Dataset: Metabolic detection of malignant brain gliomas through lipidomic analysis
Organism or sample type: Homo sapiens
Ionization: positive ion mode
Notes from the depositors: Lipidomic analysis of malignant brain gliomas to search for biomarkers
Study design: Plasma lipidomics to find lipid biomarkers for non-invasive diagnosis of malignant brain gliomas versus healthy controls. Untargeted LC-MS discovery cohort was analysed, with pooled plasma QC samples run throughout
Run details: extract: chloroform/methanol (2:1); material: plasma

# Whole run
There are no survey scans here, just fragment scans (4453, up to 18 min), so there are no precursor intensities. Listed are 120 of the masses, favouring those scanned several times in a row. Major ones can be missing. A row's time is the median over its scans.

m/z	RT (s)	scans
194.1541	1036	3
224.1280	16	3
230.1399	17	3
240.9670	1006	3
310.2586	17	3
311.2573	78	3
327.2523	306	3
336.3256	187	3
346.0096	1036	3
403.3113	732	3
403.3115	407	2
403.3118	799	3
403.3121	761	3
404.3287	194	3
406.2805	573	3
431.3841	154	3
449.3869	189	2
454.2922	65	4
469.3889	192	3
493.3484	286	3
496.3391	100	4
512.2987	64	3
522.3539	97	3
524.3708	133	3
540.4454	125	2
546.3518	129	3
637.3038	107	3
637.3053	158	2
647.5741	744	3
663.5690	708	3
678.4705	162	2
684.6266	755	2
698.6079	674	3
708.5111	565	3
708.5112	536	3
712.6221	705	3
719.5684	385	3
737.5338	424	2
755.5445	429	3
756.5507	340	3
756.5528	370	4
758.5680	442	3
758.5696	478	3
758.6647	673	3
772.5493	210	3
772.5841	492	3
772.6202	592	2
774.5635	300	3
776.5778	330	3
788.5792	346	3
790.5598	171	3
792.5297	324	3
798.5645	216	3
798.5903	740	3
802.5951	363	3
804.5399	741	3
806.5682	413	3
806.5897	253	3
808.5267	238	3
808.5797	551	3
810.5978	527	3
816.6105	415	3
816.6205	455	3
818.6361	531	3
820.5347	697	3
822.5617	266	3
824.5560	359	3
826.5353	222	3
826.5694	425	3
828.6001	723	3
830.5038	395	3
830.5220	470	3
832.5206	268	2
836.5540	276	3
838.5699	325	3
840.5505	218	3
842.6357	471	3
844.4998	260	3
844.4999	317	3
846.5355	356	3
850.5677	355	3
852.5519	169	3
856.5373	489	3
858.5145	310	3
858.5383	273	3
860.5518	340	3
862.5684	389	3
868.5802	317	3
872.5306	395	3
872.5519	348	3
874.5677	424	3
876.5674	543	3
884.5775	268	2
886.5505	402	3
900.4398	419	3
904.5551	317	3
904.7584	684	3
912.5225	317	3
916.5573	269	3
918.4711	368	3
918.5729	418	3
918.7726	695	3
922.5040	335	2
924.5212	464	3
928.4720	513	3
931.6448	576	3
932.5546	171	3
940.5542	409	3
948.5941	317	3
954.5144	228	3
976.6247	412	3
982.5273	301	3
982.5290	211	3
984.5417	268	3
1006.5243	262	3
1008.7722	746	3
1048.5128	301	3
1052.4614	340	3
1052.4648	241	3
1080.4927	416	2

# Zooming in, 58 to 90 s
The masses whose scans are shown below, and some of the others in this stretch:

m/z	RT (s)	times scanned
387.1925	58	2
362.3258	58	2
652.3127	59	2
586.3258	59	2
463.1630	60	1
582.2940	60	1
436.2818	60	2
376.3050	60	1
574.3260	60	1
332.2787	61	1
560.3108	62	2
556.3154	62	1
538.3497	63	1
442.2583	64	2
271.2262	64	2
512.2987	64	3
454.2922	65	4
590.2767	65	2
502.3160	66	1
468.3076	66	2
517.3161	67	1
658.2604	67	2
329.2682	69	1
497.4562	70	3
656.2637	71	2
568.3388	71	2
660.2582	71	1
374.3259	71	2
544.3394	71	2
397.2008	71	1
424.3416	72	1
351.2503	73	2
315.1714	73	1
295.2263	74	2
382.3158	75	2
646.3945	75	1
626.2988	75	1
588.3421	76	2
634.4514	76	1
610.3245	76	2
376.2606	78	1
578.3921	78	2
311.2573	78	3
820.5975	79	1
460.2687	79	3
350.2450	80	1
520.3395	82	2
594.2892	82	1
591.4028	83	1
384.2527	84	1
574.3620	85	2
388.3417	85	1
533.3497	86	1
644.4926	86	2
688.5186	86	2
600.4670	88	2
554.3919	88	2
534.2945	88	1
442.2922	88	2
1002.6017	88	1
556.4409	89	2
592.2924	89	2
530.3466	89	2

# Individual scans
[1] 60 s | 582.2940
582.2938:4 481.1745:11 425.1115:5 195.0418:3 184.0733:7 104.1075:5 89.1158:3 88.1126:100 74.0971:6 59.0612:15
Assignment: Tentatively the lipid LPC 20:4 (C28H50NO7P, [M+K]+). A better scan would help confirm this. (p = 0.65).
Peak formulas, by exact mass: 74.0971 = C4H12N+ | 88.1126 = C5H14N+ | 104.1075 = C5H14NO+ | 425.1115 = C18H27KO7P+ | 481.1745 = C22H35KO7P+ | 582.2938 = C28H50KNO7P+ precursor

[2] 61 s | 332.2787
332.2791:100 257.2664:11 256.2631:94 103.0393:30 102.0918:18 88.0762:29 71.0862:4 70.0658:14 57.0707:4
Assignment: Tentative composition C18H38NO4+. (p = 0.73).
Peak formulas, by exact mass: 57.0707 = C4H9+ | 70.0658 = C4H8N+ | 71.0862 = C5H11+ | 88.0762 = C4H10NO+ | 102.0918 = C5H12NO+ | 103.0393 = C4H7O3+ | 256.2631 = C16H34NO+ loss of C2H4O3 | 332.2791 = C18H38NO4+ precursor

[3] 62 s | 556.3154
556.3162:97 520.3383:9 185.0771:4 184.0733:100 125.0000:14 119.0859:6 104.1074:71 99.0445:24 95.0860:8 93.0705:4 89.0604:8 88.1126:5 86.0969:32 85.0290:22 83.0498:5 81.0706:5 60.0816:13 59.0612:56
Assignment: Tentative composition C26H52ClNO7P+. This ion alone may not settle the call. (p = 0.86).
Peak formulas, by exact mass: 60.0816 = C3H10N+ | 81.0706 = C6H9+ | 83.0498 = C5H7O+ | 85.0290 = C4H5O2+ | 86.0969 = C5H12N+ | 88.1126 = C5H14N+ | 93.0705 = C7H9+ | 95.0860 = C7H11+ | 99.0445 = C5H7O2+ | 104.1074 = C5H14NO+ | 119.0859 = C9H11+ | 520.3383 = C26H51NO7P+ loss of HCl | 556.3162 = C26H52ClNO7P+ precursor

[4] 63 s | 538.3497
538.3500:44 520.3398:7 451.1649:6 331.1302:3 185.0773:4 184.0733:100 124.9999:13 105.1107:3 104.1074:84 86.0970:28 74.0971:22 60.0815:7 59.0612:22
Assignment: Likely the lipid LPC 18:1;O (C26H52NO8P, [M+H]+). (p = 0.89).
Peak formulas, by exact mass: 60.0815 = C3H10N+ | 74.0971 = C4H12N+ | 86.0970 = C5H12N+ | 104.1074 = C5H14NO+ | 124.9999 = C2H6O4P+ | 520.3398 = C26H51NO7P+ loss of H2O | 538.3500 = C26H53NO8P+ precursor

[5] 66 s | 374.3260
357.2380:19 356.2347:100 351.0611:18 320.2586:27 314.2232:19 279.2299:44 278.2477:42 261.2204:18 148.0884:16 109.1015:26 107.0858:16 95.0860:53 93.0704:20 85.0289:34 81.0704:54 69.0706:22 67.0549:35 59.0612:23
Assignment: Fragments with one fitting formula: 109.1015 C8H13+, 107.0858 C8H11+, 95.0860 C7H11+, 93.0704 C7H9+, 85.0289 C4H5O2+, 81.0704 C6H9+, 69.0706 C5H9+, 67.0549 C5H7+, 59.0612 C2H7N2+.

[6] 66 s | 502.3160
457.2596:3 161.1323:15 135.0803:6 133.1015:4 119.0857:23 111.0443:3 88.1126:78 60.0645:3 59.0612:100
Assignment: The ion is C29H44NO6+. A better scan would help confirm this. (p = 0.92).
Peak formulas, by exact mass: 119.0857 = C9H11+ | 133.1015 = C10H13+ | 135.0803 = C9H11O+ | 161.1323 = C12H17+

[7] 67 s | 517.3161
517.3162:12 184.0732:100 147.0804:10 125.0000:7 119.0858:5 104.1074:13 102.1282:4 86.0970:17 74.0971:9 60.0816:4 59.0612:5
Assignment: Fragments with one fitting formula: 104.1074 C5H14NO+, 86.0970 C5H12N+, 74.0971 C4H12N+, 59.0612 C2H7N2+.

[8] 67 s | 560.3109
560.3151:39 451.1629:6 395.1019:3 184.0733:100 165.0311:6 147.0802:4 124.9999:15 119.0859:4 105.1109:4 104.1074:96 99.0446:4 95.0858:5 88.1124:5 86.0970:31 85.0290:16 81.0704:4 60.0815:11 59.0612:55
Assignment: Fragments with one fitting formula: 104.1074 C5H14NO+, 95.0858 C7H11+, 88.1124 C5H14N+, 86.0970 C5H12N+, 85.0290 C4H5O2+, 60.0815 C3H10N+, 59.0612 C2H7N2+. Often a marker: 104.1074 (choline), 85.0290 (the acylcarnitine marker); isomers are possible.

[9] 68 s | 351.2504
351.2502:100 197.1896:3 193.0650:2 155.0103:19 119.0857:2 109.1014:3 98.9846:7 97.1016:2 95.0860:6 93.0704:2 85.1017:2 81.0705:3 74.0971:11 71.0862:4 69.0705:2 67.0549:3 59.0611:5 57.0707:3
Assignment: Tentative composition C19H36NaO4+. (p = 0.50).
Peak formulas, by exact mass: 57.0707 = C4H9+ | 67.0549 = C5H7+ | 69.0705 = C5H9+ | 71.0862 = C5H11+ | 81.0705 = C6H9+ | 85.1017 = C6H13+ | 93.0704 = C7H9+ | 95.0860 = C7H11+ | 97.1016 = C7H13+ | 109.1014 = C8H13+ | 119.0857 = C9H11+ | 197.1896 = C13H25O+ | 351.2502 = C19H36NaO4+ precursor

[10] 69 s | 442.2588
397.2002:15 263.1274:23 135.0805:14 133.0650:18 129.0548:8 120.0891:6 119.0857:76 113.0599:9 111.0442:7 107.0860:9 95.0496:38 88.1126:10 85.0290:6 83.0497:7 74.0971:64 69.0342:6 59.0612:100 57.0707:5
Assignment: Fragments with one fitting formula: 119.0857 C9H11+, 107.0860 C8H11+, 88.1126 C5H14N+, 85.0290 C4H5O2+, 74.0971 C4H12N+, 69.0342 C4H5O+, 59.0612 C2H7N2+.

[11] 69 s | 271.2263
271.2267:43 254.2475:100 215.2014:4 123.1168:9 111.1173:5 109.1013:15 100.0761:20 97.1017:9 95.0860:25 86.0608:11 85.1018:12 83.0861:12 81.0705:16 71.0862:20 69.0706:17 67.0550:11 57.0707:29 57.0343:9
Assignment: The ion is C16H31O3+. (p = 0.99). Class: Glycerolipids.
Peak formulas, by exact mass: 57.0343 = C3H5O+ | 57.0707 = C4H9+ | 67.0550 = C5H7+ | 69.0706 = C5H9+ | 71.0862 = C5H11+ | 81.0705 = C6H9+ | 83.0861 = C6H11+ | 85.1018 = C6H13+ | 95.0860 = C7H11+ | 97.1017 = C7H13+ | 109.1013 = C8H13+ | 111.1173 = C8H15+ | 123.1168 = C9H15+ | 215.2014 = C13H27O2+ loss of C3H4O | 271.2267 = C16H31O3+ precursor

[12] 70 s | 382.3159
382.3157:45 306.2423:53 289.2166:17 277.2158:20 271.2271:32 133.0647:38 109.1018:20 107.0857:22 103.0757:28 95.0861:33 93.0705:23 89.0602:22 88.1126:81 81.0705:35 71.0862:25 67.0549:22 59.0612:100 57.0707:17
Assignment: Fragments with one fitting formula: 109.1018 C8H13+, 107.0857 C8H11+, 95.0861 C7H11+, 93.0705 C7H9+, 89.0602 C4H9O2+, 88.1126 C5H14N+, 81.0705 C6H9+, 71.0862 C5H11+, 67.0549 C5H7+, 59.0612 C2H7N2+, 57.0707 C4H9+. Often a marker: 89.0602 (polyethylene glycol unit); isomers are possible.

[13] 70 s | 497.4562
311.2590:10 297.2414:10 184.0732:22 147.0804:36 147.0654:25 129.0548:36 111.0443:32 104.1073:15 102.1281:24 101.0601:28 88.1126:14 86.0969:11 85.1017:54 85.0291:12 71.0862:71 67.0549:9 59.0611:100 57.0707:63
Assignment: Fragments with one fitting formula: 104.1073 C5H14NO+, 102.1281 C6H16N+, 88.1126 C5H14N+, 86.0969 C5H12N+, 85.1017 C6H13+, 85.0291 C4H5O2+, 71.0862 C5H11+, 67.0549 C5H7+, 59.0611 C2H7N2+, 57.0707 C4H9+.

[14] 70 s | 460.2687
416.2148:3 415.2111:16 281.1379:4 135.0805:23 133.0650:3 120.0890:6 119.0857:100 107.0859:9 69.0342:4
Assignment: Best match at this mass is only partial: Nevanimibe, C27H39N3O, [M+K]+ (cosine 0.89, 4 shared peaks). Neutral losses: C2H7N to 415.2111. Fragments with one fitting formula: 119.0857 C9H11+, 107.0859 C8H11+.

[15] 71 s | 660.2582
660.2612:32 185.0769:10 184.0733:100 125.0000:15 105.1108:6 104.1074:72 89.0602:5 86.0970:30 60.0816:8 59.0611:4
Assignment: Fragments with one fitting formula: 104.1074 C5H14NO+, 86.0970 C5H12N+, 60.0816 C3H10N+. Often a marker: 104.1074 (choline); isomers are possible.

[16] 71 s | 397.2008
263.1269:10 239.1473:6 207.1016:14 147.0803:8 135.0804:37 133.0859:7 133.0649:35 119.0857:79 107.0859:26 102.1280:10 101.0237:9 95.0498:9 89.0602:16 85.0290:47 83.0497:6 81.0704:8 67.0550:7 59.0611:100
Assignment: Ion C24H29O5+, likely [M+H]+ of C24H28O5; structure open. (p = 0.70).
Peak formulas, by exact mass: 67.0550 = C5H7+ | 81.0704 = C6H9+ | 83.0497 = C5H7O+ | 85.0290 = C4H5O2+ | 95.0498 = C6H7O+ | 101.0237 = C4H5O3+ | 107.0859 = C8H11+ | 119.0857 = C9H11+ | 133.0649 = C9H9O+ | 135.0804 = C9H11O+ | 147.0803 = C10H11O+ | 207.1016 = C12H15O3+ | 263.1269 = C15H19O4+

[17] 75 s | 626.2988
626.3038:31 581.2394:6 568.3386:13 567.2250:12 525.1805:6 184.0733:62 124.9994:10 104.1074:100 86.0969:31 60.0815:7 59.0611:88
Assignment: Neutral losses: C3H9N to 567.2250. Fragments with one fitting formula: 104.1074 C5H14NO+, 86.0969 C5H12N+, 60.0815 C3H10N+, 59.0611 C2H7N2+. Often a marker: 104.1074 (choline); isomers are possible.

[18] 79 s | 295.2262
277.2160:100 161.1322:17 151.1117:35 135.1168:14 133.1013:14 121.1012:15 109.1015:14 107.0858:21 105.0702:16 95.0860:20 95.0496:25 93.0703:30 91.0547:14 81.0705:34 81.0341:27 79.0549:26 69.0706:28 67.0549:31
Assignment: Ion C18H31O3+, likely [M+H]+ of C18H30O3; structure open. (p = 0.99). Class: Fatty Acyls.
Peak formulas, by exact mass: 67.0549 = C5H7+ | 69.0706 = C5H9+ | 79.0549 = C6H7+ | 81.0341 = C5H5O+ | 81.0705 = C6H9+ | 91.0547 = C7H7+ | 93.0703 = C7H9+ | 95.0496 = C6H7O+ | 95.0860 = C7H11+ | 105.0702 = C8H9+ | 107.0858 = C8H11+ | 109.1015 = C8H13+ | 121.1012 = C9H13+ | 133.1013 = C10H13+ | 135.1168 = C10H15+ | 151.1117 = C10H15O+ | 161.1322 = C12H17+ | 277.2160 = C18H29O2+ loss of H2O

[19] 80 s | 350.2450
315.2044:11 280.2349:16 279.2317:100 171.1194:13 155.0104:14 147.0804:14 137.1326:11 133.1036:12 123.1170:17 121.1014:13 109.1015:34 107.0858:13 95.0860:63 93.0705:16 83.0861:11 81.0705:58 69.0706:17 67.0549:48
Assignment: Ranked ion formulas (unconfirmed): C17H37NO4P+, score 0.10. Fragments with one fitting formula: 137.1326 C10H17+, 123.1170 C9H15+, 121.1014 C9H13+, 109.1015 C8H13+, 107.0858 C8H11+, 95.0860 C7H11+, 93.0705 C7H9+, 83.0861 C6H11+, 81.0705 C6H9+, 69.0706 C5H9+, 67.0549 C5H7+.

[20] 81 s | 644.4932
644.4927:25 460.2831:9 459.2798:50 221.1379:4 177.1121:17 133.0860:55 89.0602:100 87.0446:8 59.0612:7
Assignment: Ion C32H70NO11+, likely [M+NH4]+ of C32H66O11; structure open. (p = 0.89). Class: Organooxygen compounds.
Peak formulas, by exact mass: 87.0446 = C4H7O2+ | 89.0602 = C4H9O2+ | 133.0860 = C6H13O3+ | 177.1121 = C8H17O4+ | 459.2798 = C20H43O11+ | 644.4927 = C32H70NO11+ precursor
Chance of each structure for C32H66O11 [M+NH4]+: 37% CCCCCCCCCCCCOCCOCCOCCOCCOCCOCCOCCOCCOCCOCCO | 6% CC(C)CC(C)CC(CC(C)C)OCCOCCOCCOCCOCCOCCOCCOCCOCCOCCO | 4% CCCCCCCCCCC(C)OCCOCCOCCOCCOCCOCCOCCOCCOCCOCCO (in silico) | 53% none of these

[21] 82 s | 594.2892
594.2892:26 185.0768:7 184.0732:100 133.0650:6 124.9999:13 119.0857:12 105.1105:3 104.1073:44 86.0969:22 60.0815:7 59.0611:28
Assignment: Fragments with one fitting formula: 119.0857 C9H11+, 104.1073 C5H14NO+, 86.0969 C5H12N+, 60.0815 C3H10N+, 59.0611 C2H7N2+. Often a marker: 104.1073 (choline); isomers are possible.

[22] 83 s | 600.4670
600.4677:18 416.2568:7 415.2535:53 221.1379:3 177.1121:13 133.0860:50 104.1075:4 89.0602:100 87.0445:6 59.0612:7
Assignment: [M+NH4]+ of C30H62O10; probably Polidocanol, CCCCCCCCCCCCOCCOCCOCCOCCOCCOCCOCCOCCOCCO or a near isomer. (p = 0.72).
Peak formulas, by exact mass: 87.0445 = C4H7O2+ | 89.0602 = C4H9O2+ | 133.0860 = C6H13O3+ | 177.1121 = C8H17O4+ | 415.2535 = C18H39O10+ | 600.4677 = C30H66NO10+ precursor

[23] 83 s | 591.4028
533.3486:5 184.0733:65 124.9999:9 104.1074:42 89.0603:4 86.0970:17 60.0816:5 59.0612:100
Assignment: Fragments with one fitting formula: 104.1074 C5H14NO+, 86.0970 C5H12N+, 60.0816 C3H10N+, 59.0612 C2H7N2+. Often a marker: 104.1074 (choline); isomers are possible.

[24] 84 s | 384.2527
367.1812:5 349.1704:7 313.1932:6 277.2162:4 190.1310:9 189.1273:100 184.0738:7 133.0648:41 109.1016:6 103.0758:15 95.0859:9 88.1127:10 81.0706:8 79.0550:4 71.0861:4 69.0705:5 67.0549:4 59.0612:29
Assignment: Ion C24H34NO3+, likely [M+NH4]+ of C24H30O3; structure open. (p = 0.75).
Peak formulas, by exact mass: 67.0549 = C5H7+ | 69.0705 = C5H9+ | 71.0861 = C5H11+ | 79.0550 = C6H7+ | 81.0706 = C6H9+ | 95.0859 = C7H11+ | 103.0758 = C5H11O2+ | 109.1016 = C8H13+ | 133.0648 = C9H9O+ | 189.1273 = C13H17O+ | 277.2162 = C18H29O2+

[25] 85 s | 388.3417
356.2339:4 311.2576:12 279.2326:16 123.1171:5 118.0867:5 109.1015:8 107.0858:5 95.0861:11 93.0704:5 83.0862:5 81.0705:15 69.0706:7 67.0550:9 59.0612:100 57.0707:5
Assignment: Fragments with one fitting formula: 118.0867 C5H12NO2+, 109.1015 C8H13+, 95.0861 C7H11+, 81.0705 C6H9+, 69.0706 C5H9+, 67.0550 C5H7+, 59.0612 C2H7N2+, 57.0707 C4H9+.

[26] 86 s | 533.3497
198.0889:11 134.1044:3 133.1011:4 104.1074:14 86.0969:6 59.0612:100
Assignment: Fragments with one fitting formula: 104.1074 C5H14NO+, 86.0969 C5H12N+, 59.0612 C2H7N2+.

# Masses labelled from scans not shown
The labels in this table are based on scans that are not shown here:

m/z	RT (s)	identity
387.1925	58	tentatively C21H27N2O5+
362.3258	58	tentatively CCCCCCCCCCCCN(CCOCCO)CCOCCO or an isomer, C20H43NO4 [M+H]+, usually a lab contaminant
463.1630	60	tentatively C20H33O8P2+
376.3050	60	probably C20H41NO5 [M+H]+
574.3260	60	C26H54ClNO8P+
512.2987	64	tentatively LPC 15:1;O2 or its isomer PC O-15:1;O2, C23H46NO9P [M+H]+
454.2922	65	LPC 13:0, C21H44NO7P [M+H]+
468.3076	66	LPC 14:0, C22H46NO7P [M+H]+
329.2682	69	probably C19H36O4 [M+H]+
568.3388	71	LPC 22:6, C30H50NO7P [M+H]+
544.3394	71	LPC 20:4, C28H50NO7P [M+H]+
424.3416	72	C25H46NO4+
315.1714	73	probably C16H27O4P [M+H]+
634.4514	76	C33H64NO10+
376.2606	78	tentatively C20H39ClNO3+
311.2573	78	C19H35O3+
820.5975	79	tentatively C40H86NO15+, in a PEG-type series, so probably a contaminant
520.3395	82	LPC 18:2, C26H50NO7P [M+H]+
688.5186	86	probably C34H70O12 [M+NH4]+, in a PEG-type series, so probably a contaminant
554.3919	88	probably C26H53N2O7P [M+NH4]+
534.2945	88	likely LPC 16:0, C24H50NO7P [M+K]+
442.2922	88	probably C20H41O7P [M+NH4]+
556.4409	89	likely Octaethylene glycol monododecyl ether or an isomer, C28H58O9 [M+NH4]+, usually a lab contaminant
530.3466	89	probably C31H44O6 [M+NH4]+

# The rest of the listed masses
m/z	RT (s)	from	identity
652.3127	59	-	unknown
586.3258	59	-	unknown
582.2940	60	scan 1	tentatively LPC 20:4, C28H50NO7P [M+K]+
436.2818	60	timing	probably [M+H-H2O]+ of the molecule that gives 454.2922 (LPC 13:0)
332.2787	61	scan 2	tentatively C18H38NO4+
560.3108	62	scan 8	unknown
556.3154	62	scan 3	tentatively C26H52ClNO7P+
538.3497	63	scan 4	likely LPC 18:1;O, C26H52NO8P [M+H]+
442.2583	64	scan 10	unknown
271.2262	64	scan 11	C16H31O3+
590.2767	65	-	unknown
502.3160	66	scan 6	probably C29H44NO6+
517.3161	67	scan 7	unknown
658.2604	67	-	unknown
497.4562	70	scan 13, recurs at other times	unknown (perhaps background, or a peak's tail)
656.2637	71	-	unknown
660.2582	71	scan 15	unknown
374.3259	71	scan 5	unknown
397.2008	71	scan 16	probably C24H28O5 [M+H]+
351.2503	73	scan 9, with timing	probably [M+Na]+ of the molecule that gives 329.2682 (C19H36O4)
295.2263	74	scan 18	probably C18H30O3 [M+H]+
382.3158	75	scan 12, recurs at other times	unknown (perhaps background, or a peak's tail)
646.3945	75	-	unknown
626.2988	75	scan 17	unknown
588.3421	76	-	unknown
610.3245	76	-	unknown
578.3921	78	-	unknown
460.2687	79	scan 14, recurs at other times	unknown (perhaps background, or a peak's tail)
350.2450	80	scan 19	unknown
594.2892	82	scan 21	unknown
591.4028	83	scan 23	unknown
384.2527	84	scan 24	probably C24H30O3 [M+NH4]+
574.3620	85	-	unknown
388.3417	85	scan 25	unknown
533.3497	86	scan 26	unknown
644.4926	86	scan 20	probably C32H66O11 [M+NH4]+, in a PEG-type series, so probably a contaminant
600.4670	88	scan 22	likely Polidocanol or an isomer, C30H62O10 [M+NH4]+, usually a lab contaminant
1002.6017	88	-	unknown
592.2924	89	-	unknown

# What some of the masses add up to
- At 65 s, 2 masses probably come from one molecule, LPC 13:0 (C21H44NO7P): 454.2922 [M+H]+ and 436.2818 [M+H-H2O]+.
- At 69 s, 2 masses probably come from one molecule, C19H36O4: 329.2682 [M+H]+ and 351.2503 [M+Na]+.